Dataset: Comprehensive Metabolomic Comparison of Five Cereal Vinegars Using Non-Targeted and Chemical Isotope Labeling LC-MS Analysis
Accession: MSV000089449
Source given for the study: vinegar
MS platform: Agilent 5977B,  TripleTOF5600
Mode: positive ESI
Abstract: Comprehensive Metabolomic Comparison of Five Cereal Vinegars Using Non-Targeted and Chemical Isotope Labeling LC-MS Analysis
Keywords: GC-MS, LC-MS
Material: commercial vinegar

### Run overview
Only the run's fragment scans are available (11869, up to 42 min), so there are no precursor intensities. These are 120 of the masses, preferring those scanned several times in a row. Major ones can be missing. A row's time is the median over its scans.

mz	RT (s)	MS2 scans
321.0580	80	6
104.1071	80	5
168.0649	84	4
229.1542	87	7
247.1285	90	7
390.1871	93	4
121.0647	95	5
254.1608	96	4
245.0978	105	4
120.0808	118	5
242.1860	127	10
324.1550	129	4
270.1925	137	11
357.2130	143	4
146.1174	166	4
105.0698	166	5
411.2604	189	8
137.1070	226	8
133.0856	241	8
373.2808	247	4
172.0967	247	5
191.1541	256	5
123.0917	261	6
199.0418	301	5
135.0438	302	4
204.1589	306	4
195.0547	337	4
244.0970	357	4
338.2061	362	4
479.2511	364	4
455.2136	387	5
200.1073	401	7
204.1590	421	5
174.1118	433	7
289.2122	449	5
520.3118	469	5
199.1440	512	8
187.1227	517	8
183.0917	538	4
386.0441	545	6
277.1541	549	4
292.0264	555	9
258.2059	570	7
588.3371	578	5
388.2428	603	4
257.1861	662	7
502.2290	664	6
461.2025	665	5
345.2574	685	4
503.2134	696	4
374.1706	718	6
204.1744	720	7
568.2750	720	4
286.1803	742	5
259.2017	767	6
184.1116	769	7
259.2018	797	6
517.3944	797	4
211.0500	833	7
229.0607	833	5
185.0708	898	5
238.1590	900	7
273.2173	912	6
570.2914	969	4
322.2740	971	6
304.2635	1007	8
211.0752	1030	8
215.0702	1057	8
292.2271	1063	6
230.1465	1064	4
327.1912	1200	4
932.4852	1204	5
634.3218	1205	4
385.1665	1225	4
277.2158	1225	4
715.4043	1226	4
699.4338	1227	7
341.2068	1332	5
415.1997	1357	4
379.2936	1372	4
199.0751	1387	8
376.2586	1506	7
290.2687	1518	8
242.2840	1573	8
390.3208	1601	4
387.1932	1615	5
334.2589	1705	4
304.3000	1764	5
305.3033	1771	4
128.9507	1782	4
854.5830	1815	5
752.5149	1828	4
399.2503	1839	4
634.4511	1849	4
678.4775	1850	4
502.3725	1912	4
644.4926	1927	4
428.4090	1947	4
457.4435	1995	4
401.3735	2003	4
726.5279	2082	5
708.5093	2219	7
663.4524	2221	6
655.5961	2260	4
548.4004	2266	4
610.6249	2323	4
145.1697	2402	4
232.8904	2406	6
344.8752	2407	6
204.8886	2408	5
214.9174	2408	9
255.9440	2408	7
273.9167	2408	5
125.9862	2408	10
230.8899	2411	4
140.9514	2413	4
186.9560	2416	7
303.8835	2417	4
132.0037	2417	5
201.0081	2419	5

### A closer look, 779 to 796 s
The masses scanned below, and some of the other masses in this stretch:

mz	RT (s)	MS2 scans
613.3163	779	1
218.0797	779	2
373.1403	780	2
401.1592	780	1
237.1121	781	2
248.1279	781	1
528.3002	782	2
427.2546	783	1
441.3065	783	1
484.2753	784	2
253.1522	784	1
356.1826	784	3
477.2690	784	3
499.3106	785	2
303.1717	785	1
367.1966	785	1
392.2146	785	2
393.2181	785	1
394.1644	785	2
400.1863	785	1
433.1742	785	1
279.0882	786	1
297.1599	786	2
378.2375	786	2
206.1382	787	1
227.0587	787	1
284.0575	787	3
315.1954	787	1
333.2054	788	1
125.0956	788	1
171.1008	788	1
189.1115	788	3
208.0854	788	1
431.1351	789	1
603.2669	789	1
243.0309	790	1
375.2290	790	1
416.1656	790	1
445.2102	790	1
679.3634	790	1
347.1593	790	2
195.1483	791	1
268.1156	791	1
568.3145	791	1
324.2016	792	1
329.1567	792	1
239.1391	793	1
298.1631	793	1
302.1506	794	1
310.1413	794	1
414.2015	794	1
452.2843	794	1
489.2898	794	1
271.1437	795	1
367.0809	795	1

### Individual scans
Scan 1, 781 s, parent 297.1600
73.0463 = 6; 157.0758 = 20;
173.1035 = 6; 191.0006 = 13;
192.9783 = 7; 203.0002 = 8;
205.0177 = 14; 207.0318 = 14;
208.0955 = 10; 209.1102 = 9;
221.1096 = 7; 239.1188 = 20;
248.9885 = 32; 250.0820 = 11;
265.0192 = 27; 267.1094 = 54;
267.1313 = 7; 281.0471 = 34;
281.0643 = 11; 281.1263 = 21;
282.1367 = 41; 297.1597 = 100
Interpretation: Ion formula probably C18H21N2O2+. A better scan would help confirm this. Some main peaks are unassigned, so the spectrum may be mixed.

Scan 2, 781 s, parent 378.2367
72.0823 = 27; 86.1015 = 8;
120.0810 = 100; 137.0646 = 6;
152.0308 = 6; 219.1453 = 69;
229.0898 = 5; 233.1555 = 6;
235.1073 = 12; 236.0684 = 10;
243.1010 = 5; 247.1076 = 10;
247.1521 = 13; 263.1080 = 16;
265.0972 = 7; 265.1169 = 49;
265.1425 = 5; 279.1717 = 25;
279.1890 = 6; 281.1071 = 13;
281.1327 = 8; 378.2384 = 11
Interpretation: Ion C20H32N3O4+, likely [M+H]+ of C20H31N3O4; structure open. Estimated probability 0.72.
Peaks: 120.0810 C8H10N+; 233.1555 C15H21O2+ (loss of C5H11N3O2); 235.1073 C12H15N2O3+ (loss of C8H17NO); 236.0684 C10H10N3O4+ (loss of C10H22); 247.1076 C13H15N2O3+ (loss of C7H17NO); 265.1169 C13H17N2O4+ (loss of C7H15N); 265.1425 C15H21O4+ (loss of C5H11N3); 279.1717 C15H23N2O3+ (loss of C5H9NO); 378.2384 precursor
Chance of each structure for C20H31N3O4 [M+H]+: Val-Phe-Leu, CC(C)CC(NC(=O)C(Cc1ccccc1)NC(=O)C(N)C(C)C)C(=O)O: 0.18; Val-Phe-Ile, CCC(C)C(NC(=O)C(Cc1ccccc1)NC(=O)C(N)C(C)C)C(=O)O: 0.11; Phe-Val-Leu, CC(C)CC(NC(=O)C(NC(=O)C(N)Cc1ccccc1)C(C)C)C(=O)O: 0.07; Phe-Val-Ile, CCC(C)C(NC(=O)C(NC(=O)C(N)Cc1ccccc1)C(C)C)C(=O)O: 0.06; not listed: 0.58

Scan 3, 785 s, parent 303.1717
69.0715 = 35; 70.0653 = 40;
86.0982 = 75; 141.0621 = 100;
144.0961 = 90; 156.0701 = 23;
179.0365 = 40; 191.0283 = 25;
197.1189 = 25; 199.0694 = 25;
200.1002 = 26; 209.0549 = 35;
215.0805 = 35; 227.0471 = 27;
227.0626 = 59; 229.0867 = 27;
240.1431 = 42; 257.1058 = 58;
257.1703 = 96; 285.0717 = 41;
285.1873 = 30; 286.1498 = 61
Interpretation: Small ions: 70.0653 C4H8N+. Often a marker: 70.0653 (proline immonium); isomers are possible.

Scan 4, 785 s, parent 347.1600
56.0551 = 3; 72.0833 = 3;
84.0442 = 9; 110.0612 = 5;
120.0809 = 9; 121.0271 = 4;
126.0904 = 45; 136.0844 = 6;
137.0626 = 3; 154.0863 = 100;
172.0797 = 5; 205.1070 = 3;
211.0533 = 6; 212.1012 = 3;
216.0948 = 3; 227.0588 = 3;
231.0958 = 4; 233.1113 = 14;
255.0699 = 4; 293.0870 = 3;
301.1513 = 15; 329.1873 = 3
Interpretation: Ion C18H23N2O5+, likely [M+H]+ of C18H22N2O5; structure open. Estimated probability 0.81.
Peaks: 84.0442 C4H6NO+; 110.0612 C6H8NO+; 120.0809 C8H10N+; 126.0904 C7H12NO+; 154.0863 C8H12NO2+ (loss of C10H11NO3)

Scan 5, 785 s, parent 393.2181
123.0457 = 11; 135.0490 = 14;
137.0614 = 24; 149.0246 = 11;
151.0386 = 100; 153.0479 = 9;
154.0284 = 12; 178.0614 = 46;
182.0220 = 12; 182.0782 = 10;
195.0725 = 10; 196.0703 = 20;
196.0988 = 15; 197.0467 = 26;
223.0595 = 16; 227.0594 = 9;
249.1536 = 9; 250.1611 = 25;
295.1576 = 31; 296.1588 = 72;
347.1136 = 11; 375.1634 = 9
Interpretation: Ion C18H31N3NaO5+, likely [M+Na]+ of C18H31N3O5; structure open. Estimated probability 0.91. Class: Carboxylic acids and derivatives. What was isolated is the M+1 isotope of that ion.

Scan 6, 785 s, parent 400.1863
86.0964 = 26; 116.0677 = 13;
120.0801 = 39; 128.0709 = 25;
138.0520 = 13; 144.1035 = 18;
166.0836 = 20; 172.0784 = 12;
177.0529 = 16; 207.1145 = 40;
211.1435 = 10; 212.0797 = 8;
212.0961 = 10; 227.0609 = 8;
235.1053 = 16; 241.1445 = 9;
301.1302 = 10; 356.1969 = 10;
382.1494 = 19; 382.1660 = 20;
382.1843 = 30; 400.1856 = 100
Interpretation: Ion formula probably C21H26N3O5+. Estimated probability 0.57.
Peaks: 86.0964 C5H12N+; 120.0801 C8H10N+; 128.0709 C6H10NO2+; 207.1145 C11H15N2O2+ (loss of C10H11NO3); 211.1435 C11H19N2O2+ (loss of C10H7NO3); 241.1445 C13H21O4+ (loss of C8H5N3O); 356.1969 C20H26N3O3+ (loss of CO2); 400.1856 precursor
Chance of each structure for C21H25N3O5 [M+H]+: Ser-Phe-Phe, NC(CO)C(=O)NC(Cc1ccccc1)C(=O)NC(Cc1ccccc1)C(=O)O: 0.29; Ala-Tyr-Phe, CC(N)C(=O)NC(Cc1ccc(O)cc1)C(=O)NC(Cc1ccccc1)C(=O)O: 0.07; NCC(O)C(=O)NC(Cc1ccccc1)C(=O)NC(Cc1ccccc1)C(=O)O: 0.07; not listed: 0.57

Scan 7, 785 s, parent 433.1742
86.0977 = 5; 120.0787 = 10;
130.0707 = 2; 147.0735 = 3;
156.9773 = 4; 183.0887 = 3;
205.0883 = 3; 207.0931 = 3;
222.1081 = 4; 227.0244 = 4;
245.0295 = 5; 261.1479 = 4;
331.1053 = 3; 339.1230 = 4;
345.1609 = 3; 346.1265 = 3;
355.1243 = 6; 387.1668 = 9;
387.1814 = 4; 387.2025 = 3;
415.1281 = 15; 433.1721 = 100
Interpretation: Small ions: 86.0977 C5H12N+. Often a marker: 86.0977 (leucine or isoleucine immonium); isomers are possible.

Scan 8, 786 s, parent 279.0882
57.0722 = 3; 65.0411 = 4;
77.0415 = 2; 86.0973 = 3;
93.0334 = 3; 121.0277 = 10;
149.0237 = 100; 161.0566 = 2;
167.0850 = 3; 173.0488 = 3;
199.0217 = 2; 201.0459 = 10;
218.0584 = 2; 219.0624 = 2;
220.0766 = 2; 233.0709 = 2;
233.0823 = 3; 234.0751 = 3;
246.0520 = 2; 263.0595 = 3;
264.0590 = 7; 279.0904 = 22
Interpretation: Ion formula probably C14H15O6+. This spectrum alone may not be enough to confirm it. Estimated probability 0.61.
Peaks: 121.0277 C7H5O2+ (loss of C7H10O4); 149.0237 C8H5O3+ (loss of C6H10O3)

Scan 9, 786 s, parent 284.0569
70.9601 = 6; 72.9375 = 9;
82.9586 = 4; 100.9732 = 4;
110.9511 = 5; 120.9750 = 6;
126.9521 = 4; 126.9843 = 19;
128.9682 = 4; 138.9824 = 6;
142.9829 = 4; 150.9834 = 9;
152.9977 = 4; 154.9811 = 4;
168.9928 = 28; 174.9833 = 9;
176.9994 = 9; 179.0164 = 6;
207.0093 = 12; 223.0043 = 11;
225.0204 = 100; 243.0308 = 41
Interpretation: Formula candidates: C10H13F3NO3S+ 0.36.

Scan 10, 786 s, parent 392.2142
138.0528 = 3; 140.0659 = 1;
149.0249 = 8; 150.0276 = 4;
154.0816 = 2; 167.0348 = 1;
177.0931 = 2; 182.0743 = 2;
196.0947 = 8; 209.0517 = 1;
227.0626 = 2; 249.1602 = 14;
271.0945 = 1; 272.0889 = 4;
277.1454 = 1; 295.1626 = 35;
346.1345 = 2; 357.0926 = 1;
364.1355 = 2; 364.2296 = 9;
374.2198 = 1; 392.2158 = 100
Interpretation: Ion formula probably C18H31N3NaO5+. Estimated probability 0.57.
Peaks: 138.0528 C5H9NNaO2+; 154.0816 C3H12N3O4+; 196.0947 C8H15NNaO3+ (loss of C10H16N2O2); 227.0626 C7H12N2NaO5+ (loss of C11H19N); 295.1626 C13H24N2NaO4+ (loss of C5H7NO); 392.2158 precursor

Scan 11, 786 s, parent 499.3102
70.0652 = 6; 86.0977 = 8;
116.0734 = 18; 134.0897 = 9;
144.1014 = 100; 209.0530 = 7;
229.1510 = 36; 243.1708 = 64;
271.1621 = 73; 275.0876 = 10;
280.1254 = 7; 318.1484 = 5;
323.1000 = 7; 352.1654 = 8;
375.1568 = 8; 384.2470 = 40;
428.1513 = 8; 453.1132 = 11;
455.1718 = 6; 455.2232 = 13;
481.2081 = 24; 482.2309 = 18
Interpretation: Small ions: 86.0977 C5H12N+, 70.0652 C4H8N+.

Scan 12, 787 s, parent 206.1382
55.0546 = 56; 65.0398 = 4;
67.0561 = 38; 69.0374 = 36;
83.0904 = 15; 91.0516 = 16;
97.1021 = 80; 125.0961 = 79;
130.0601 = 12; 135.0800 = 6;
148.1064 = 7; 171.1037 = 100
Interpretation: Small ions: 97.1021 C7H13+, 55.0546 C4H7+.

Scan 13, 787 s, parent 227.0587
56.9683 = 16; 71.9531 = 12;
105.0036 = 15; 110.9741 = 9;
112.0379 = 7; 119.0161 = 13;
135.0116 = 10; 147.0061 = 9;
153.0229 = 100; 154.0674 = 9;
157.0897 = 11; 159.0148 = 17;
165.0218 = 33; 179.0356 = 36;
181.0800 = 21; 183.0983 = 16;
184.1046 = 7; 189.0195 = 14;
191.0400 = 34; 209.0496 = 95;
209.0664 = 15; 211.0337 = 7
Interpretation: Tentatively OCC(O)CSc1ncnc2[nH]cnc12 (C8H10N4O2S, [M+H]+). Estimated probability 0.51.
Peaks: 119.0161 C4H7O2S+ (loss of C4H4N4); 153.0229 C5H5N4S+ (loss of C3H6O2); 165.0218 C6H5N4S+ (loss of C2H6O2); 191.0400 C8H7N4S+ (loss of 2 H2O); 209.0496 C8H9N4OS+ (loss of H2O)
Chance of each structure for C8H10N4O2S [M+H]+: OCC(O)CSc1ncnc2[nH]cnc12: 0.51; not listed: 0.49

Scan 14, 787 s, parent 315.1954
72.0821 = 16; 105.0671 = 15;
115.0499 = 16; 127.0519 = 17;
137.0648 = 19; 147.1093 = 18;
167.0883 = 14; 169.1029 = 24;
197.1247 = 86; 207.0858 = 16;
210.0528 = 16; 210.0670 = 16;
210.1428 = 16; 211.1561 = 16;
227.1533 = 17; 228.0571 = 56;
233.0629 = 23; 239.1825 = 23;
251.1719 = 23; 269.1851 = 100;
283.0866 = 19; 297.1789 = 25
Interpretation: Ion formula probably C20H27O3+. Some main peaks are unassigned, so the spectrum may be mixed.

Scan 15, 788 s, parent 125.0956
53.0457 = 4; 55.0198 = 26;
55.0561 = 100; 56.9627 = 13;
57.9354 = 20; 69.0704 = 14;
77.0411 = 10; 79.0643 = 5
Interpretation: Ion formula probably C8H13O+. This spectrum alone may not be enough to confirm it. Some main peaks are unassigned, so the spectrum may be mixed.

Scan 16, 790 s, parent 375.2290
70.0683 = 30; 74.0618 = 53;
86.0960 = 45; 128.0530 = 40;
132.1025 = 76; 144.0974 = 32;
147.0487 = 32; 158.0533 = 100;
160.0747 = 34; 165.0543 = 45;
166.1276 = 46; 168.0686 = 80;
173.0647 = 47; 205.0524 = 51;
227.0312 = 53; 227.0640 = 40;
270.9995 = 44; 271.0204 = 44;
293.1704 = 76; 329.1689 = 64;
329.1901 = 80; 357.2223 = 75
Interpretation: Ion formula probably C17H32N3O6+. What was isolated is the M+1 isotope of that ion.

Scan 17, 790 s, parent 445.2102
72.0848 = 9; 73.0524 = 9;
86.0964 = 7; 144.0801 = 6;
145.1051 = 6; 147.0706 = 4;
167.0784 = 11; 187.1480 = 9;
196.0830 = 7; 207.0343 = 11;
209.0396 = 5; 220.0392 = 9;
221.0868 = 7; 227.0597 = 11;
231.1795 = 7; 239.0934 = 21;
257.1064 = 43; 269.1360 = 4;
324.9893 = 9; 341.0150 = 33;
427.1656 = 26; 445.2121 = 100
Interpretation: Small ions: 86.0964 C5H12N+. Often a marker: 86.0964 (leucine or isoleucine immonium); isomers are possible.

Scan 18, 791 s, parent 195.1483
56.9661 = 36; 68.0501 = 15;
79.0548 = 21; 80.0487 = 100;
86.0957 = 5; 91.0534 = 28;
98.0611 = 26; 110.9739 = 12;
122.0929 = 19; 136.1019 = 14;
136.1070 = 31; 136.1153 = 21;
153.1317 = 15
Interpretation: Ion formula probably C11H19N2O+. Estimated probability 0.59.
Peaks: 68.0501 C4H6N+ (loss of C7H13NO); 79.0548 C6H7+ (loss of C5H12N2O); 80.0487 C5H6N+ (loss of C6H13NO); 86.0957 C5H12N+ (loss of C6H7NO); 91.0534 C7H7+ (loss of C4H12N2O); 98.0611 C5H8NO+ (loss of C6H11N)

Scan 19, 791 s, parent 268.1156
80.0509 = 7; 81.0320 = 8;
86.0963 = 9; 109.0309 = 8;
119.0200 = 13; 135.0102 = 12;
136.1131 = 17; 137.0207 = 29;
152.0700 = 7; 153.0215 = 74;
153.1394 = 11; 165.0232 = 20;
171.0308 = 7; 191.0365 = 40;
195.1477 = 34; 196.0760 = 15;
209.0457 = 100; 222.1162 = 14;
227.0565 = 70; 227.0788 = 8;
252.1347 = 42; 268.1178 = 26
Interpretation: Small ions: 136.1131 C9H14N+, 86.0963 C5H12N+.

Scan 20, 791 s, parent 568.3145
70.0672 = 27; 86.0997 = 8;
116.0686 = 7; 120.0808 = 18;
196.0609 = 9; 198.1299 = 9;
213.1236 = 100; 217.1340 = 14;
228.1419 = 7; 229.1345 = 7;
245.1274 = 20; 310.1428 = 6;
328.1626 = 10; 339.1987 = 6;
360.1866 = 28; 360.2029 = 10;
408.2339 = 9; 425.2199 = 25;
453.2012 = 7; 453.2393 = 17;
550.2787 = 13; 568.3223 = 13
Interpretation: Ion C26H43N6O8+, likely [M+H]+ of C26H42N6O8; structure open. Estimated probability 0.89. Class: Polypeptides. What was isolated is the M+1 isotope of that ion.

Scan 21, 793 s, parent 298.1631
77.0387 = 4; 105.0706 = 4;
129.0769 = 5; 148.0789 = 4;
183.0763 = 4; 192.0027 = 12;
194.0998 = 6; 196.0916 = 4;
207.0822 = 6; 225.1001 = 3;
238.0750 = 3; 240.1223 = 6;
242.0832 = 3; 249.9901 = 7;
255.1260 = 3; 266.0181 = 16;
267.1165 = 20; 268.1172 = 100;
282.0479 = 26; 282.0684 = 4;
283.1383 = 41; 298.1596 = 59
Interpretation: Ion formula probably C18H21N2O2+. What was isolated is the M+1 isotope of that ion.

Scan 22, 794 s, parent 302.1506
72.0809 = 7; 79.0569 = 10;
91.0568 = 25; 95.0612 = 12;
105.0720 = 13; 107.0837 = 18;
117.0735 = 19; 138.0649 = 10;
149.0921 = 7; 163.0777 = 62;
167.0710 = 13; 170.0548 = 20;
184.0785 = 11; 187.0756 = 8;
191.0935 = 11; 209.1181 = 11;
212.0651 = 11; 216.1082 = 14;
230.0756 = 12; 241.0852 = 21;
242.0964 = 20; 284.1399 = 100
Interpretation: Precursor loses H2O to 284.1399. Small ions: 170.0548 C6H8N3O3+, 95.0612 C5H7N2+, 72.0809 C4H10N+.

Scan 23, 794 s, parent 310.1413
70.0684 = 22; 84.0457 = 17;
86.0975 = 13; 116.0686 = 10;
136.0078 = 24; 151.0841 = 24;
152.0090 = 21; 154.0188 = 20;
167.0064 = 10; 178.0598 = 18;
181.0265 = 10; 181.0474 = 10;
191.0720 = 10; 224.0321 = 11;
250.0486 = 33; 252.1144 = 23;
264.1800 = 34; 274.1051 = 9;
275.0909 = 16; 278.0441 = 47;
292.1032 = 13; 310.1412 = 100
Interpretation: Small ions: 86.0975 C5H12N+, 84.0457 C4H6NO+. Often a marker: 86.0975 (leucine or isoleucine immonium), 84.0457 (glutamate or glutamine fragment); isomers are possible.

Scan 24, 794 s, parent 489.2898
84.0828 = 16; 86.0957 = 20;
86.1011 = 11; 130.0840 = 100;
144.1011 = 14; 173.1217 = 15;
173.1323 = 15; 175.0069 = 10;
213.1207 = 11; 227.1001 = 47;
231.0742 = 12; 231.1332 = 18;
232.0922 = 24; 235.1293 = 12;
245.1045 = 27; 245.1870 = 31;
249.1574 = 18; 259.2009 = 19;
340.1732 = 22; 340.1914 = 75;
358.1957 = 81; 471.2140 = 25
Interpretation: Small ions: 86.0957 C5H12N+. Often a marker: 86.0957 (leucine or isoleucine immonium); isomers are possible.

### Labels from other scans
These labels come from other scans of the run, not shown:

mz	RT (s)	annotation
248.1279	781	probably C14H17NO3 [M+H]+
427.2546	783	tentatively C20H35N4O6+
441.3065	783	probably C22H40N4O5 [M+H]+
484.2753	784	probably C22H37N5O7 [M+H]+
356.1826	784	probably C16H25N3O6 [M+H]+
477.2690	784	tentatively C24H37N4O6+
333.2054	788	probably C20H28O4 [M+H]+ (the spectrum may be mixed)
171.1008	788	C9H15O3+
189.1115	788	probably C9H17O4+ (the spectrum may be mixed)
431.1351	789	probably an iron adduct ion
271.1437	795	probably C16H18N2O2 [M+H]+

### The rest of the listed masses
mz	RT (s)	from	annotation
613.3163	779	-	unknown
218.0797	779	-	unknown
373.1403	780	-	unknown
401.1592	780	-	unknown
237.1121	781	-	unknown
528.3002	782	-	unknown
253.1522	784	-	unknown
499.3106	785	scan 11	unknown
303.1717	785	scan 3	unknown
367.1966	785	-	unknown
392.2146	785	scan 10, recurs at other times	tentatively C18H31N3NaO5+ (perhaps background, or a peak's tail)
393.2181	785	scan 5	perhaps an isotope peak of C18H31N3NaO5+
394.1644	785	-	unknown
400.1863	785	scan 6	tentatively C21H26N3O5+
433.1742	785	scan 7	unknown
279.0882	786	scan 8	tentatively C14H15O6+
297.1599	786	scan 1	tentatively C18H21N2O2+ (the spectrum may be mixed)
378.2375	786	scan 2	probably C20H31N3O4 [M+H]+
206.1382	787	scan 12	unknown
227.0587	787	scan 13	tentatively OCC(O)CSc1ncnc2[nH]cnc12, C8H10N4O2S [M+H]+
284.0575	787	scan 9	unknown
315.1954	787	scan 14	tentatively C20H27O3+ (the spectrum may be mixed)
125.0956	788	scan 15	tentatively C8H13O+ (the spectrum may be mixed)
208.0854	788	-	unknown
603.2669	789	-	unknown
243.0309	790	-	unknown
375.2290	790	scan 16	perhaps an isotope peak of C17H32N3O6+
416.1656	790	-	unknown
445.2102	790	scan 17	unknown
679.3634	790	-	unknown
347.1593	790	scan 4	probably C18H22N2O5 [M+H]+
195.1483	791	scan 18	tentatively C11H19N2O+
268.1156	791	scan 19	unknown
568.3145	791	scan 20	perhaps an isotope peak of C26H43N6O8+
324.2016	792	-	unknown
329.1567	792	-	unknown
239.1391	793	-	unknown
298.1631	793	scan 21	perhaps an isotope peak of C18H21N2O2+
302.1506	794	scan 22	unknown
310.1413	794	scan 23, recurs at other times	unknown (perhaps background, or a peak's tail)
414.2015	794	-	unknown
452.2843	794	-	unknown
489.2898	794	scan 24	unknown
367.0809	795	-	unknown